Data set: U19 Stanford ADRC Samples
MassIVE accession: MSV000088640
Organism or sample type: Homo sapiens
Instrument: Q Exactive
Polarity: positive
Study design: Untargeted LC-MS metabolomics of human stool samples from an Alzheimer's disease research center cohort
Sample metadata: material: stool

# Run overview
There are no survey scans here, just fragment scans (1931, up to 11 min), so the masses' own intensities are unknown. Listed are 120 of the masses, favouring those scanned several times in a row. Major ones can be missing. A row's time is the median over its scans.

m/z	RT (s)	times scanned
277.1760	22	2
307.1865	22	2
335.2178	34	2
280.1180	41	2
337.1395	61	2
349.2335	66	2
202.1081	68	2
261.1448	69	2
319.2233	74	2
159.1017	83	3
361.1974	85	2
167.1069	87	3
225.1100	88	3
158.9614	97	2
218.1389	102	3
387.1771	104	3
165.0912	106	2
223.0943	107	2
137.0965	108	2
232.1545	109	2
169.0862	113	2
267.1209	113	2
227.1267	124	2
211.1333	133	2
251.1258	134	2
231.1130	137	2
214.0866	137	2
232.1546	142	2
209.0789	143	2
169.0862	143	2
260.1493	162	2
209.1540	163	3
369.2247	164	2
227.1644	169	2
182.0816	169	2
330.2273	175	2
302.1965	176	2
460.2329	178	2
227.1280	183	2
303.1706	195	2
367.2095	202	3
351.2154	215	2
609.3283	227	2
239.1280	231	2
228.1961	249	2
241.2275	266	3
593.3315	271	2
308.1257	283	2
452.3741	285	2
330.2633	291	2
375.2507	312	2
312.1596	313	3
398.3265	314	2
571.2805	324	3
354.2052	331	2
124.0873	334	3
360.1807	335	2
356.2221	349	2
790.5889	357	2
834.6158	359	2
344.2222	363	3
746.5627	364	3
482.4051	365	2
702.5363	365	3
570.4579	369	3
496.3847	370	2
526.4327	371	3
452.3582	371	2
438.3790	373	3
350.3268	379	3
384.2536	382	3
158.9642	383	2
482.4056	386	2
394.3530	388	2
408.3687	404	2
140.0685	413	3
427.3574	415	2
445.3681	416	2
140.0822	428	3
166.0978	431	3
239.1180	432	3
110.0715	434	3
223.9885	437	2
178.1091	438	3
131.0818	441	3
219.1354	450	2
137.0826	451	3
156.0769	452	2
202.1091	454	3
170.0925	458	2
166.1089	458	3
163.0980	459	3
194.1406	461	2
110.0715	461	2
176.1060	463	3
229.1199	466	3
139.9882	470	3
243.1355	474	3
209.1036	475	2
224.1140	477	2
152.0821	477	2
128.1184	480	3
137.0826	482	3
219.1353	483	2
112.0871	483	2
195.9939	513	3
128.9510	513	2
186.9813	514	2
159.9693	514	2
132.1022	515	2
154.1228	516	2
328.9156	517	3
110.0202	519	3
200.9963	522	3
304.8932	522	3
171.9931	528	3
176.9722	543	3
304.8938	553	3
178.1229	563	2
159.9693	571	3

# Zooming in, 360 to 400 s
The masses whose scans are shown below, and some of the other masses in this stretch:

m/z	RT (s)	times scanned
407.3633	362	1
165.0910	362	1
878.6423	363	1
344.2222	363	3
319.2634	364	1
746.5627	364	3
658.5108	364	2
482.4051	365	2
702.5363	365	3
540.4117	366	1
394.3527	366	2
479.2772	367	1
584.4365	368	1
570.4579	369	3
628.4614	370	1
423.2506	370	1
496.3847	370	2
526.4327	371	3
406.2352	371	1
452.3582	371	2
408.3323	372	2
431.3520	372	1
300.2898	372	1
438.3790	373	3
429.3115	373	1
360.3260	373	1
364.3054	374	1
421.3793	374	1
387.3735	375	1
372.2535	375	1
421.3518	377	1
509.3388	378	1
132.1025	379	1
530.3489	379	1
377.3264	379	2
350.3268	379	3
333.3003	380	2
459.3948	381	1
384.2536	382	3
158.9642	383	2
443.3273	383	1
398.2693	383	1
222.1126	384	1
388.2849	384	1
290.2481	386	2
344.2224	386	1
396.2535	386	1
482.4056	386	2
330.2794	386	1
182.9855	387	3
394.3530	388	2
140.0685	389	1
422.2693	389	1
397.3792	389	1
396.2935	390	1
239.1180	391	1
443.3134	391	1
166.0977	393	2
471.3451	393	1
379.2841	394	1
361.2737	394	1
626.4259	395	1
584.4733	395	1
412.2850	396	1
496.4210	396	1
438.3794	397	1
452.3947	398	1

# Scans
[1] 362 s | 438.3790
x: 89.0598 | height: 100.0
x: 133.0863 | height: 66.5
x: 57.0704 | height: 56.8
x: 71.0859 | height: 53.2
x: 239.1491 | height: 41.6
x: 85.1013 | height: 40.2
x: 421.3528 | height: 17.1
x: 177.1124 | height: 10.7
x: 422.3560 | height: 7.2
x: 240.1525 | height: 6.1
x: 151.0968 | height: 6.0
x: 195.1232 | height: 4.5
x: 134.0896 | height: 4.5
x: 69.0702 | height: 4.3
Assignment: C23H52NO6+; most likely C23H48O6 as [M+NH4]+. No structure assigned. Estimated probability 0.98. Class: Organooxygen compounds.
Peak formulas, by exact mass: 421.3528 C23H49O6+ loss of NH3; 239.1491 C10H23O6+ loss of C13H29N; 195.1232 C8H19O5+; 151.0968 C6H15O4+; 85.1013 C6H13+; 71.0859 C5H11+; 69.0702 C5H9+; 57.0704 C4H9+

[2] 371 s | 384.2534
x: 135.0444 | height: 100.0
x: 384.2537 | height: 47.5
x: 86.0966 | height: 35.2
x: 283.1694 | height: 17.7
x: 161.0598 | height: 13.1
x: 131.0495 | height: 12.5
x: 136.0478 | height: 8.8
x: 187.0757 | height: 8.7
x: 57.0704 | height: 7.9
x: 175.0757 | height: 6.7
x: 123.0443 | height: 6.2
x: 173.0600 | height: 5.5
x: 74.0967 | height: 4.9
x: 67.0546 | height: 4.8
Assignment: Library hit: guineensine; C24H33NO3; [M+H]+; CC(C)CNC(=O)C=CC=CCCCCCCC=Cc1ccc2c(c1)OCO2. Chain isomers are possible. Belongs to Organoheterocyclic compounds / Benzodioxoles.
Peak formulas, by exact mass: 384.2537 precursor; 283.1694 C19H23O2+ loss of C5H11NO; 187.0757 C12H11O2+ loss of C12H23NO; 175.0757 C11H11O2+; 173.0600 C11H9O2+; 161.0598 C10H9O2+; 135.0444 C8H7O2+; 131.0495 C9H7O+; 123.0443 C7H7O2+; 86.0966 C5H12N+; 74.0967 C4H12N+; 67.0546 C5H7+; 57.0704 C4H9+

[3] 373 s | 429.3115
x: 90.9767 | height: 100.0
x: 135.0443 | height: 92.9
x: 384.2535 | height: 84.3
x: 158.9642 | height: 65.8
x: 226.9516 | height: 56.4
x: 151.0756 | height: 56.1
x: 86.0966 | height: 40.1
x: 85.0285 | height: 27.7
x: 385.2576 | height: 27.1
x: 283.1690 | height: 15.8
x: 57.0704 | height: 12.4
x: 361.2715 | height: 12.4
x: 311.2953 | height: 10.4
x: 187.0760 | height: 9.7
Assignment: Neutral losses: C2H7N to 384.2535. Small ions: 86.0966 C5H12N+, 85.0285 C4H5O2+, 57.0704 C4H9+. Commonly read as 86.0966 (leucine or isoleucine immonium), though other structures fit.

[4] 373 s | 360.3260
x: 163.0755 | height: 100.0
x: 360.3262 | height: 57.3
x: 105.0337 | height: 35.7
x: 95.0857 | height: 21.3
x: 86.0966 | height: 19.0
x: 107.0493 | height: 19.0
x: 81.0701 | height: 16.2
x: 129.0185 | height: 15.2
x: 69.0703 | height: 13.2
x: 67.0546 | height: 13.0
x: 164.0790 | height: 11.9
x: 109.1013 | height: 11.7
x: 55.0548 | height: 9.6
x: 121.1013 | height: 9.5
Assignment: Tentative composition C24H42NO+. The call may need more than this one scan. Estimated probability 0.60.
Peak formulas, by exact mass: 360.3262 precursor; 121.1013 C9H13+; 109.1013 C8H13+; 107.0493 C7H7O+; 105.0337 C7H5O+; 95.0857 C7H11+; 86.0966 C5H12N+; 81.0701 C6H9+; 69.0703 C5H9+; 67.0546 C5H7+; 55.0548 C4H7+

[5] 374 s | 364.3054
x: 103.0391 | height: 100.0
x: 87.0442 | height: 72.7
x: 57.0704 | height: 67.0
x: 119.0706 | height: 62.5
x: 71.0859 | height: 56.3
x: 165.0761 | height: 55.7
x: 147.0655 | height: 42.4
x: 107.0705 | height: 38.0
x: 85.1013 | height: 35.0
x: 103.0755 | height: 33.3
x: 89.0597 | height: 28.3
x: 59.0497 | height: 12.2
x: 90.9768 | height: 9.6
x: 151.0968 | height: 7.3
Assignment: C19H42NO5+; most likely C19H38O5 as [M+NH4]+. No structure assigned. Estimated probability 0.96.
Possible structures for C19H38O5 [M+NH4]+ (probability): 2-[2-(2-tridecoxyethoxy)ethoxy]acetic acid, CCCCCCCCCCCCCOCCOCCOCC(=O)O, p=36%; something else, p=64%
Peak formulas, by exact mass: 165.0761 C6H13O5+ loss of C13H29N; 151.0968 C6H15O4+; 147.0655 C6H11O4+; 119.0706 C5H11O3+; 107.0705 C4H11O3+; 103.0755 C5H11O2+; 103.0391 C4H7O3+; 87.0442 C4H7O2+; 85.1013 C6H13+; 71.0859 C5H11+; 59.0497 C3H7O+; 57.0704 C4H9+

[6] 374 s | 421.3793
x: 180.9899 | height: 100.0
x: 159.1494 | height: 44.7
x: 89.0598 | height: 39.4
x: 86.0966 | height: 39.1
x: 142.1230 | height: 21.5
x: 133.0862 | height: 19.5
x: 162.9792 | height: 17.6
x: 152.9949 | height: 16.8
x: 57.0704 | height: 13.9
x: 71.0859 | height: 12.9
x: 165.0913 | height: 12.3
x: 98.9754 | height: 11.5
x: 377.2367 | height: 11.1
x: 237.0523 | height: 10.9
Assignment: Small ions: 159.1494 C8H19N2O+, 142.1230 C8H16NO+, 133.0862 C6H13O3+, 89.0598 C4H9O2+, 86.0966 C5H12N+, 71.0859 C5H11+, 57.0704 C4H9+. Commonly read as 133.0862 (polyethylene glycol unit), 89.0598 (polyethylene glycol unit), 86.0966 (leucine or isoleucine immonium), though other structures fit.

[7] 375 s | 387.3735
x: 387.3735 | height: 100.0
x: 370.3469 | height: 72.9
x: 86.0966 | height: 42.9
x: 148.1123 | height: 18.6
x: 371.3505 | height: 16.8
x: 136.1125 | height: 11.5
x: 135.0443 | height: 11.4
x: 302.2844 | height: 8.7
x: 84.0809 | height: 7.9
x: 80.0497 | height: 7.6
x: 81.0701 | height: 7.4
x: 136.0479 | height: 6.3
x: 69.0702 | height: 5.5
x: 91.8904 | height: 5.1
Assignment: Composition C26H47N2+; not identified further. Estimated probability 0.95.
Peak formulas, by exact mass: 387.3735 precursor; 370.3469 C26H44N+ loss of NH3; 302.2844 C21H36N+ loss of C5H11N; 148.1123 C10H14N+; 136.1125 C9H14N+; 86.0966 C5H12N+; 84.0809 C5H10N+; 81.0701 C6H9+; 80.0497 C5H6N+; 69.0702 C5H9+

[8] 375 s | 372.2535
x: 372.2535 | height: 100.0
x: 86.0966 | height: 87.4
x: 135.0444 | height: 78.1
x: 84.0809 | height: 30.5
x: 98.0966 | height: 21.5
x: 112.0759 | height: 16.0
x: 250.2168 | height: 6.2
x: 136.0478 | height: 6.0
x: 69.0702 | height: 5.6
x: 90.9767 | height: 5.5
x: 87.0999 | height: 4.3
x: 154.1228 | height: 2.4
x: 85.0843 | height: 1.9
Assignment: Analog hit: Piperolein B | O=C(CCCCCCC=Cc1ccc2c(c1)OCO2)N1CCCCC1 | [M+H]+ | delta +28.0313 | +C2H4. (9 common, 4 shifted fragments) So [M+H]+ of C23H33NO3. The scaffold is a hypothesis.
Peak formulas, by exact mass: 372.2535 precursor; 250.2168 C16H28NO+ loss of C7H6O2; 154.1228 C9H16NO+; 135.0444 C8H7O2+; 112.0759 C6H10NO+; 98.0966 C6H12N+; 86.0966 C5H12N+; 84.0809 C5H10N+; 69.0702 C5H9+

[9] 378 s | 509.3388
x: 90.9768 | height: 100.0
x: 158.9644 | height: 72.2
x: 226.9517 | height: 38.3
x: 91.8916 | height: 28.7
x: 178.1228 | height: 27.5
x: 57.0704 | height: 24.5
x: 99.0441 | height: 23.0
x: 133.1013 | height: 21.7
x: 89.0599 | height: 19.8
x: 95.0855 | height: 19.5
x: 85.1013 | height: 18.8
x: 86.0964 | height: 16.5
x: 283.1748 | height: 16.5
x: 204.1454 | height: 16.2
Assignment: Small ions: 133.1013 C10H13+, 99.0441 C5H7O2+, 95.0855 C7H11+, 89.0599 C4H9O2+, 86.0964 C5H12N+, 85.1013 C6H13+, 57.0704 C4H9+. Commonly read as 89.0599 (polyethylene glycol unit), 86.0964 (leucine or isoleucine immonium), though other structures fit.

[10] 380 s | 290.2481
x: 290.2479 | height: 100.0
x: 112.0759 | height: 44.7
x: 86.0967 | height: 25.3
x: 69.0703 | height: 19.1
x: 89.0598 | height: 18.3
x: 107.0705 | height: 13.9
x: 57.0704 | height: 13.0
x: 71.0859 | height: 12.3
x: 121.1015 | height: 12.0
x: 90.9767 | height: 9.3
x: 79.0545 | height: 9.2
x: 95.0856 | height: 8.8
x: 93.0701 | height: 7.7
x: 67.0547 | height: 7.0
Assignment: Tentatively the lipid FA 14:3 amide of piperidine (C19H31NO, [M+H]+). Estimated probability 0.54.
Peak formulas, by exact mass: 290.2479 precursor; 121.1015 C9H13+ loss of C10H19NO; 112.0759 C6H10NO+ loss of C13H22; 95.0856 C7H11+ loss of C12H21NO; 93.0701 C7H9+ loss of C12H23NO; 86.0967 C5H12N+; 79.0545 C6H7+; 71.0859 C5H11+; 69.0703 C5H9+; 67.0547 C5H7+; 57.0704 C4H9+

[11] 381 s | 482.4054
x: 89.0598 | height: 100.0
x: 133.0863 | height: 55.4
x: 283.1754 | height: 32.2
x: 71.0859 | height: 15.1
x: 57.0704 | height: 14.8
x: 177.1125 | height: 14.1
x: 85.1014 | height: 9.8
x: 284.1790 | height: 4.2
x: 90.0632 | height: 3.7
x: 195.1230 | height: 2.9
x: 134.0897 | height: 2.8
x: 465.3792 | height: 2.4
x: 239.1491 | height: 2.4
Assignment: C25H56NO7+; most likely C25H52O7 as [M+NH4]+. No structure assigned. Estimated probability 0.90. Class: Organooxygen compounds.
Possible structures for C25H52O7 [M+NH4]+ (probability): CCCCCCCCCCCCCOCCOCCOCCOCCOCCOCCO, p=28%; CCCCCCCCCCCC(C)OCCOCCOCCOCCOCCOCCO (in silico), p=6%; something else, p=66%
Peak formulas, by exact mass: 283.1754 C12H27O7+ loss of C13H29N; 85.1014 C6H13+; 71.0859 C5H11+; 57.0704 C4H9+

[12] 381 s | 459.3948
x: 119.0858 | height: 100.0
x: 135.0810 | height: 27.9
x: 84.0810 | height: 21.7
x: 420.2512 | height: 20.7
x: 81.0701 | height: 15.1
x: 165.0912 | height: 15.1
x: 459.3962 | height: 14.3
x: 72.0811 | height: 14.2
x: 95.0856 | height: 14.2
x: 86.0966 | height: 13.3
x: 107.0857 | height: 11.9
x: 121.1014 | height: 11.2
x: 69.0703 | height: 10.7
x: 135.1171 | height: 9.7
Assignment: Tentative composition C29H51N2O2+. Estimated probability 0.82.
Peak formulas, by exact mass: 459.3962 precursor; 165.0912 C10H13O2+; 135.1171 C10H15+; 135.0810 C9H11O+; 121.1014 C9H13+; 119.0858 C9H11+; 107.0857 C8H11+; 95.0856 C7H11+; 86.0966 C5H12N+; 84.0810 C5H10N+; 81.0701 C6H9+; 72.0811 C4H10N+; 69.0703 C5H9+

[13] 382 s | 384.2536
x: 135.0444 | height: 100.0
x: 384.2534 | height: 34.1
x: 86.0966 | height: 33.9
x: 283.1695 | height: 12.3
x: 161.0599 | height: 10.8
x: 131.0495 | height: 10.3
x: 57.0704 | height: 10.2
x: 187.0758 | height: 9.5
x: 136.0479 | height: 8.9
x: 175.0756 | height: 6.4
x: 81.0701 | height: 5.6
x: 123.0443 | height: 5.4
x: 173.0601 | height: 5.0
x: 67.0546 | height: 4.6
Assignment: Neutral formula C24H33NO3 ([M+H]+); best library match guineensine, SMILES CC(C)CNC(=O)C=CC=CCCCCCCC=Cc1ccc2c(c1)OCO2. Chain, branch and double-bond positions are not determined. Belongs to Organoheterocyclic compounds / Benzodioxoles.
Peak formulas, by exact mass: 384.2534 precursor; 283.1695 C19H23O2+ loss of C5H11NO; 187.0758 C12H11O2+ loss of C12H23NO; 175.0756 C11H11O2+; 173.0601 C11H9O2+; 161.0599 C10H9O2+; 135.0444 C8H7O2+; 131.0495 C9H7O+; 123.0443 C7H7O2+; 86.0966 C5H12N+; 81.0701 C6H9+; 67.0546 C5H7+; 57.0704 C4H9+

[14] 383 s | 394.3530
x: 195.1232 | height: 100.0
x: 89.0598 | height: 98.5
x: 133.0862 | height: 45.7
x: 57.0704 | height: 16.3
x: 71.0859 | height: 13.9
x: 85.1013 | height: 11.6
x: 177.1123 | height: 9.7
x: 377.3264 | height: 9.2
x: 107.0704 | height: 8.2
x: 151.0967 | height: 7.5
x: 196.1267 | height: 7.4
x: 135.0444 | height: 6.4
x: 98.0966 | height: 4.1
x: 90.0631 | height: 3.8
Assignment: C21H48NO5+; most likely C21H44O5 as [M+NH4]+. No structure assigned. Estimated probability 0.99. Class: Organooxygen compounds.
Peak formulas, by exact mass: 377.3264 C21H45O5+ loss of NH3; 195.1232 C8H19O5+ loss of C13H29N; 151.0967 C6H15O4+; 107.0704 C4H11O3+; 85.1013 C6H13+; 71.0859 C5H11+; 57.0704 C4H9+

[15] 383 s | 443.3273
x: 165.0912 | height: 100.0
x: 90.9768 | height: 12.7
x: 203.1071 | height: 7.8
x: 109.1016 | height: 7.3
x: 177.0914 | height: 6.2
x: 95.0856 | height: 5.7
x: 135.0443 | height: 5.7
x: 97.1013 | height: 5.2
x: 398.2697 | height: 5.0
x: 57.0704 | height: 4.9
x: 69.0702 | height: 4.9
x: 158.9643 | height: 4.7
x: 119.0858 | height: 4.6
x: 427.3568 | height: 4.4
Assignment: Tentative composition C27H43N2O3+. Estimated probability 0.83.
Peak formulas, by exact mass: 398.2697 C25H36NO3+ loss of C2H7N; 203.1071 C13H15O2+; 177.0914 C11H13O2+; 165.0912 C10H13O2+; 135.0443 C8H7O2+; 119.0858 C9H11+; 109.1016 C8H13+; 97.1013 C7H13+; 95.0856 C7H11+; 69.0702 C5H9+; 57.0704 C4H9+

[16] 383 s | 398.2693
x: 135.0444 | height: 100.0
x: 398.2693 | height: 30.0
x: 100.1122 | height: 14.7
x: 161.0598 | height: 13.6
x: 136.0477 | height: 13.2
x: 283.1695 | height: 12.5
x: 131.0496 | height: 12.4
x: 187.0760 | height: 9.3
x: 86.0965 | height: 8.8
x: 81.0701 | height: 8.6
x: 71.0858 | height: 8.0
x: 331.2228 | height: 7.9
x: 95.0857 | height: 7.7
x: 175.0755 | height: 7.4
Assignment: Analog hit: guineensine | CC(C)CNC(=O)C=CC=CCCCCCCC=Cc1ccc2c(c1)OCO2 | [M+H]+ | delta +14.0157 | +CH2. (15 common, 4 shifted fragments) Formula C25H35NO3, [M+H]+. The formula is firmer than the structure.
Peak formulas, by exact mass: 398.2693 precursor; 283.1695 C19H23O2+ loss of C6H13NO; 187.0760 C12H11O2+; 175.0755 C11H11O2+; 161.0598 C10H9O2+; 135.0444 C8H7O2+; 131.0496 C9H7O+; 100.1122 C6H14N+; 95.0857 C7H11+; 86.0965 C5H12N+; 81.0701 C6H9+; 71.0858 C5H11+

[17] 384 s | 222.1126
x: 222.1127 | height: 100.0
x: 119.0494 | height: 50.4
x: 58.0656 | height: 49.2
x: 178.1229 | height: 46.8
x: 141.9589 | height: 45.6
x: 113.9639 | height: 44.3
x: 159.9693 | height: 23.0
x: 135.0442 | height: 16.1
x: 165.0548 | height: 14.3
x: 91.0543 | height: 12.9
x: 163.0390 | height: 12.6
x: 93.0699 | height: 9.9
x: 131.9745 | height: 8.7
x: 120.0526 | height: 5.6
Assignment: Composition C12H16NO3+; not identified further. May be an in-source fragment. Estimated probability 1.00.
Peak formulas, by exact mass: 222.1127 precursor; 178.1229 C11H16NO+ loss of CO2; 165.0548 C9H9O3+ loss of C3H7N; 163.0390 C9H7O3+ loss of C3H9N; 135.0442 C8H7O2+ loss of C4H9NO; 119.0494 C8H7O+ loss of C4H9NO2; 93.0699 C7H9+ loss of C5H7NO3; 91.0543 C7H7+ loss of C5H9NO3; 58.0656 C3H8N+ loss of C9H8O3

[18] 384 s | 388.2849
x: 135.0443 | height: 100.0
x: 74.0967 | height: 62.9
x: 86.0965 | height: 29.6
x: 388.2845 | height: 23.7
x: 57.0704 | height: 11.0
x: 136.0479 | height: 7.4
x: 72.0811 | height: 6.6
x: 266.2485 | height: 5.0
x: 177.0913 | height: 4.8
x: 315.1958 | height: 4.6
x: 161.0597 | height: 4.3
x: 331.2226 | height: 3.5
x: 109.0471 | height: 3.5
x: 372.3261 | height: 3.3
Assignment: C24H38NO3+; most likely C24H37NO3 as [M+H]+. No structure assigned. Estimated probability 0.96. Class: Benzodioxoles.
Possible structures for C24H37NO3 [M+H]+ (probability): CC(C)CNC(=O)CCCCCCCCCCC=Cc1ccc2c(c1)OCO2 (in silico), p=19%; something else, p=81%
Peak formulas, by exact mass: 388.2845 precursor; 315.1958 C20H27O3+ loss of C4H11N; 266.2485 C17H32NO+ loss of C7H6O2; 177.0913 C11H13O2+; 161.0597 C10H9O2+; 135.0443 C8H7O2+; 86.0965 C5H12N+; 74.0967 C4H12N+; 72.0811 C4H10N+; 57.0704 C4H9+

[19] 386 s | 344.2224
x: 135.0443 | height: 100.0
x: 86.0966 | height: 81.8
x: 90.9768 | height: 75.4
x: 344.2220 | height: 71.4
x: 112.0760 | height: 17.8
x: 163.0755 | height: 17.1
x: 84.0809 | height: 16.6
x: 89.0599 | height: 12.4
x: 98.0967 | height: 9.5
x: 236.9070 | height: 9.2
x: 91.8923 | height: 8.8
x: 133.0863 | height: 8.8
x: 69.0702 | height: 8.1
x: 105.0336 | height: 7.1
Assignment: C21H30NO3+; most likely C21H29NO3 as [M+H]+. No structure assigned. Estimated probability 0.97. Class: Benzodioxoles.
Peak formulas, by exact mass: 344.2220 precursor; 163.0755 C10H11O2+ loss of C11H19NO; 135.0443 C8H7O2+; 112.0760 C6H10NO+; 105.0336 C7H5O+; 98.0967 C6H12N+; 86.0966 C5H12N+; 84.0809 C5H10N+; 69.0702 C5H9+

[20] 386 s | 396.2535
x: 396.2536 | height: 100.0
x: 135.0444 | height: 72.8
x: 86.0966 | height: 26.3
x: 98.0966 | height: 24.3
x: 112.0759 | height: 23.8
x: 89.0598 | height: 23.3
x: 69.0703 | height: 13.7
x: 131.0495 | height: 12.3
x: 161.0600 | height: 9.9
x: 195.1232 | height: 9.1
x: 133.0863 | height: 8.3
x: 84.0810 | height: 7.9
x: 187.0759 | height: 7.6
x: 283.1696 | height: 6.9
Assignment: Formula C25H33NO3, ion [M+H]+. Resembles Piperchabamide c (O=C(C=CC=CCCCCCCC=Cc1ccc2c(c1)OCO2)N1CCCCC1) but not peak for peak; possibly an isomer. Chain isomers are possible. Class: Organoheterocyclic compounds > Benzodioxoles.
Peak formulas, by exact mass: 396.2536 precursor; 187.0759 C12H11O2+; 161.0600 C10H9O2+; 135.0444 C8H7O2+; 131.0495 C9H7O+; 112.0759 C6H10NO+; 98.0966 C6H12N+; 86.0966 C5H12N+; 84.0810 C5H10N+; 69.0703 C5H9+

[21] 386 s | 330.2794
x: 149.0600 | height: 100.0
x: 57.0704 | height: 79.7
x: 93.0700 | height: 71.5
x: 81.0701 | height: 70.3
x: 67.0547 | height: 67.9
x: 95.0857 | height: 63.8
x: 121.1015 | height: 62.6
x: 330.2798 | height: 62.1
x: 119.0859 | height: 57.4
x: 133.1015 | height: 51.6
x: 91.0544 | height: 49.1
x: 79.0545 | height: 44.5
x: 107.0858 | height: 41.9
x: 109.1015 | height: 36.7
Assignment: Composition C22H36NO+; not identified further. Estimated probability 0.99.
Peak formulas, by exact mass: 330.2798 precursor; 133.1015 C10H13+ loss of C12H23NO; 121.1015 C9H13+; 119.0859 C9H11+; 109.1015 C8H13+; 107.0858 C8H11+; 95.0857 C7H11+; 93.0700 C7H9+; 91.0544 C7H7+; 81.0701 C6H9+; 79.0545 C6H7+; 67.0547 C5H7+; 57.0704 C4H9+

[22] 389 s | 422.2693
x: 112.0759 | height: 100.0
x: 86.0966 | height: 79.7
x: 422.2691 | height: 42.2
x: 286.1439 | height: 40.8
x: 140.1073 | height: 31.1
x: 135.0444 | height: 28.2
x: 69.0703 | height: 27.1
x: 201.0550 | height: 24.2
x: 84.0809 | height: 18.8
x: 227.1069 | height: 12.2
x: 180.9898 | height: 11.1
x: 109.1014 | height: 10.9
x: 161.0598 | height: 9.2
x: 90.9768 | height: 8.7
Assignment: C27H36NO3+; most likely C27H35NO3 as [M+H]+. No structure assigned. Estimated probability 0.79.
Possible structures for C27H35NO3 [M+H]+ (probability): CC(C)=CCCC1=CCC(C=Cc2ccc3c(c2)OCO3)C(C(=O)N2CCCCC2)C1 (in silico), p=10%; something else, p=90%
Peak formulas, by exact mass: 422.2691 precursor; 286.1439 C17H20NO3+ loss of C10H16; 227.1069 C15H15O2+ loss of C12H21NO; 201.0550 C12H9O3+; 161.0598 C10H9O2+; 140.1073 C8H14NO+; 135.0444 C8H7O2+; 112.0759 C6H10NO+; 109.1014 C8H13+; 86.0966 C5H12N+; 84.0809 C5H10N+; 69.0703 C5H9+

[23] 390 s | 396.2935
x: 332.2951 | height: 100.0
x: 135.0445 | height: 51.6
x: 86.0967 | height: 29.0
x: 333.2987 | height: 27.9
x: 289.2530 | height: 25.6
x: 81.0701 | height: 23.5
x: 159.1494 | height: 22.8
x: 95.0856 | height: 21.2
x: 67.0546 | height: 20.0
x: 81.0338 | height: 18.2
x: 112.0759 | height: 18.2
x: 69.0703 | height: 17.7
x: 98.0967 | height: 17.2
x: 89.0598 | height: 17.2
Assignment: Candidate ion formulas, none certain: C23H42NO2S+, score 0.84. The first would be C23H41NO2S as [M+H]+. If C23H42NO2S+: assigned ions: 332.2951 C22H38NO+, 289.2530 C20H33O+, 135.0445 C8H7O2+, 112.0759 C6H10NO+, 98.0967 C6H12N+, 95.0856 C7H11+, 86.0967 C5H12N+, 81.0701 C6H9+, 81.0338 C5H5O+, 69.0703 C5H9+, 67.0546 C5H7+.

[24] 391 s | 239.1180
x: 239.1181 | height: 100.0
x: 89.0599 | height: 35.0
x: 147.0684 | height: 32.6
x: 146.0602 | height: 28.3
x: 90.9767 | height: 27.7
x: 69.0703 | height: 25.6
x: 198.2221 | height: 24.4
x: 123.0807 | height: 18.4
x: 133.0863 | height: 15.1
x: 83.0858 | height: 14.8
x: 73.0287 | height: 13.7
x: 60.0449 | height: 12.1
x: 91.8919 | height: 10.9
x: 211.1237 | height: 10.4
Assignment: Tentative composition C15H15N2O+. The call may need more than this one scan.

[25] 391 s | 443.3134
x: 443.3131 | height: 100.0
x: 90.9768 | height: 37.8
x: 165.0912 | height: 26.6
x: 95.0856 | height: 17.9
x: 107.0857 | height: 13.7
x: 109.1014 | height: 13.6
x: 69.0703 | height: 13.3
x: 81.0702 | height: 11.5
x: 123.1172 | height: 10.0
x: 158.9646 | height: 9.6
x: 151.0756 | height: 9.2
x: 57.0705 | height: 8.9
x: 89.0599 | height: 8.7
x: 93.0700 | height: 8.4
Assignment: Small ions: 123.1172 C9H15+, 109.1014 C8H13+, 107.0857 C8H11+, 95.0856 C7H11+, 93.0700 C7H9+, 89.0599 C4H9O2+, 81.0702 C6H9+, 69.0703 C5H9+, 57.0705 C4H9+. Commonly read as 89.0599 (polyethylene glycol unit), though other structures fit.

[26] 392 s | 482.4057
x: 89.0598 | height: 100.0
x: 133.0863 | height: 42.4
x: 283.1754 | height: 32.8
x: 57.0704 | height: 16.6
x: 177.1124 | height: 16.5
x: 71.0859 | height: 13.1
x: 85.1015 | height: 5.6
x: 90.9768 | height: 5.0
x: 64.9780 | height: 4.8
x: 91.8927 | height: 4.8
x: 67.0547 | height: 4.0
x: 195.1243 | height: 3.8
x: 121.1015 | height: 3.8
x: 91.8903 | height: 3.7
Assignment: C25H56NO7+; most likely C25H52O7 as [M+NH4]+. No structure assigned. Estimated probability 0.95. Class: Organooxygen compounds.
Peak formulas, by exact mass: 283.1754 C12H27O7+ loss of C13H29N; 85.1015 C6H13+; 71.0859 C5H11+; 67.0547 C5H7+; 57.0704 C4H9+

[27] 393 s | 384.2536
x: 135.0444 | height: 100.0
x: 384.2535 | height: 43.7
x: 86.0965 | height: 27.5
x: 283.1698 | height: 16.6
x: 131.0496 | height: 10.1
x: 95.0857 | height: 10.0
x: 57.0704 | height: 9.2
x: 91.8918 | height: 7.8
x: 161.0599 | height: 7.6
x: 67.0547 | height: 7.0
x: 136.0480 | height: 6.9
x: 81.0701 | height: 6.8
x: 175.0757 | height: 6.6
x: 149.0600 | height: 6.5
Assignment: Putatively guineensine (C24H33NO3, [M+H]+): CC(C)CNC(=O)C=CC=CCCCCCCC=Cc1ccc2c(c1)OCO2 Branching and double-bond position are not determined by this spectrum. (Organoheterocyclic compounds / Benzodioxoles).
Peak formulas, by exact mass: 384.2535 precursor; 283.1698 C19H23O2+ loss of C5H11NO; 175.0757 C11H11O2+; 161.0599 C10H9O2+; 149.0600 C9H9O2+; 135.0444 C8H7O2+; 131.0496 C9H7O+; 95.0857 C7H11+; 86.0965 C5H12N+; 81.0701 C6H9+; 67.0547 C5H7+; 57.0704 C4H9+

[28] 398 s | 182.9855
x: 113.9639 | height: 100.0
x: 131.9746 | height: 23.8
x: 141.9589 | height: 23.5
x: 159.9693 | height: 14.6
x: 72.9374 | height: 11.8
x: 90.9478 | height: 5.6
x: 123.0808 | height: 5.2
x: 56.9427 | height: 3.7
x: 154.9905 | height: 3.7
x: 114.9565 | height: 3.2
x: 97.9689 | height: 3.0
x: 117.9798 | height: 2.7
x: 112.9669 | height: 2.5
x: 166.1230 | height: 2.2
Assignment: Reads as inorganic or metal-containing ion. Estimated probability 0.80.

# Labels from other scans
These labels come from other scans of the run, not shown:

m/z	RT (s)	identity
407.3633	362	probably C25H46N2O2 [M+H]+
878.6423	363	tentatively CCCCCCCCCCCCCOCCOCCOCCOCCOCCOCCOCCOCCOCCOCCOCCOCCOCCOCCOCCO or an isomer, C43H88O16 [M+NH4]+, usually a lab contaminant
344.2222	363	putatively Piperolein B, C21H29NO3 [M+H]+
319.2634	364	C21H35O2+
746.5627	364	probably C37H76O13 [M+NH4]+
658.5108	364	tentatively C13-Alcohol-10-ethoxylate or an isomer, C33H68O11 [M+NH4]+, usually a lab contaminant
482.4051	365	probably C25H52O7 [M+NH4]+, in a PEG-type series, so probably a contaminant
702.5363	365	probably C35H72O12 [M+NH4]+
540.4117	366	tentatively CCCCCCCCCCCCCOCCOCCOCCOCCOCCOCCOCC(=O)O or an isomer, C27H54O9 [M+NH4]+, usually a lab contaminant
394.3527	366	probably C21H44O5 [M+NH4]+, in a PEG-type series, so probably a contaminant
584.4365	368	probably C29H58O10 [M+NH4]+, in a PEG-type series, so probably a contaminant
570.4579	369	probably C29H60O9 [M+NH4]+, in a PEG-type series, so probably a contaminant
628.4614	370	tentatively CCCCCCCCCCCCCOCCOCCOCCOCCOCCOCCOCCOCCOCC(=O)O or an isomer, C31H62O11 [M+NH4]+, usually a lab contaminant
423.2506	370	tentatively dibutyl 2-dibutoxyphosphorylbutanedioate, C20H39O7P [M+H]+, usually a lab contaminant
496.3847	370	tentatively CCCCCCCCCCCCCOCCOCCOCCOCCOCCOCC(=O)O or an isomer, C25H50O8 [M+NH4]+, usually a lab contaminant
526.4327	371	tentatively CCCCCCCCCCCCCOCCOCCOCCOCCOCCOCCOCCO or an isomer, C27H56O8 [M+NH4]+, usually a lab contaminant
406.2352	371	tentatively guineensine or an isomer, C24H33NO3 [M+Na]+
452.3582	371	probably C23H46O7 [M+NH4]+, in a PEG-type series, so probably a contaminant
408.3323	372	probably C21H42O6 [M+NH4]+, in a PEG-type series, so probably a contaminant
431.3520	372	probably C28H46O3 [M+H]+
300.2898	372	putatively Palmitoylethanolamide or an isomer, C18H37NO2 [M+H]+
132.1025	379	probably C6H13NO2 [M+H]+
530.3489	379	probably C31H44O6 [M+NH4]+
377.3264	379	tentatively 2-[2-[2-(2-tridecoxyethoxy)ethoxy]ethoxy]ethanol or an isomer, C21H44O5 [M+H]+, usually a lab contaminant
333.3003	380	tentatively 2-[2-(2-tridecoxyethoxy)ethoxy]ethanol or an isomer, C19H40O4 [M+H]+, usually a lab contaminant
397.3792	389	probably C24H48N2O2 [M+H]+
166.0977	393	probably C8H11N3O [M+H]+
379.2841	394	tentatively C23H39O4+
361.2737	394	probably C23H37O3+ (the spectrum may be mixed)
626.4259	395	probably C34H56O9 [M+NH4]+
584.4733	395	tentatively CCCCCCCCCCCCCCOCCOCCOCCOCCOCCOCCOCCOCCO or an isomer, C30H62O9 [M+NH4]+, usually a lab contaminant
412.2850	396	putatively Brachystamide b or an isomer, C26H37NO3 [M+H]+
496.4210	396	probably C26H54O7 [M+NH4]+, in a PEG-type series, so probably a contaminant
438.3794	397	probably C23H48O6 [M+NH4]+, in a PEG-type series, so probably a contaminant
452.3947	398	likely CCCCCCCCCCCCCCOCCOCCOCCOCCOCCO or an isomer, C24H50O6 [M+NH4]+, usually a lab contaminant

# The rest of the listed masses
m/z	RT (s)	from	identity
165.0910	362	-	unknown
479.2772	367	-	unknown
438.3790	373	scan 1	probably C23H48O6 [M+NH4]+, in a PEG-type series, so probably a contaminant
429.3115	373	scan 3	unknown
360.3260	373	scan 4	tentatively C24H42NO+
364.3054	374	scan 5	probably C19H38O5 [M+NH4]+, in a PEG-type series, so probably a contaminant
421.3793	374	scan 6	unknown
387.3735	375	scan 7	C26H47N2+
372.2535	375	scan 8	probably C23H33NO3 [M+H]+
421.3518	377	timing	probably [M+H]+ of the molecule that gives 438.3790 (C23H48O6), in a PEG-type series, so probably a contaminant
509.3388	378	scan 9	unknown
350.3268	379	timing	probably [M+NH4]+ of the molecule that gives 333.3003 (tentatively 2-[2-(2-tridecoxyethoxy)ethoxy]ethanol or an isomer), usually a lab contaminant
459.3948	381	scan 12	tentatively C29H51N2O2+
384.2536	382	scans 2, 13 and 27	putatively guineensine or an isomer, C24H33NO3 [M+H]+
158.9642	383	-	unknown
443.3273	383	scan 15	tentatively C27H43N2O3+
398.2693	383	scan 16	probably C25H35NO3 [M+H]+
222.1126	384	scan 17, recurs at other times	C12H16NO3+ (perhaps background, or a peak's tail)
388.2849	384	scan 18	probably C24H37NO3 [M+H]+
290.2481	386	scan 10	tentatively FA 14:3 amide of piperidine, C19H31NO [M+H]+
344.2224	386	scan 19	probably C21H29NO3 [M+H]+
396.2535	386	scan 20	tentatively Piperchabamide c or an isomer, C25H33NO3 [M+H]+
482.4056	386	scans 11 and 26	probably C25H52O7 [M+NH4]+, in a PEG-type series, so probably a contaminant
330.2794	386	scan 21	C22H36NO+
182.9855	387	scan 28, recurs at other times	probably an inorganic or metal-containing ion (perhaps background, or a peak's tail)
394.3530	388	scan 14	probably C21H44O5 [M+NH4]+, in a PEG-type series, so probably a contaminant
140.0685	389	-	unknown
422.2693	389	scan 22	probably C27H35NO3 [M+H]+
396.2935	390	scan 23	unknown
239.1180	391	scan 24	tentatively C15H15N2O+
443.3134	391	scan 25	unknown
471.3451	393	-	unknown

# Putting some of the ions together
- At 373 s, 2 masses probably come from one molecule, C23H48O6, in a PEG-type series, so probably a contaminant: 438.3790 [M+NH4]+ and 421.3518 [M+H]+.
- At 380 s, 2 masses probably come from one molecule, tentatively 2-[2-(2-tridecoxyethoxy)ethoxy]ethanol or an isomer (C19H40O4), usually a lab contaminant: 333.3003 [M+H]+ and 350.3268 [M+NH4]+.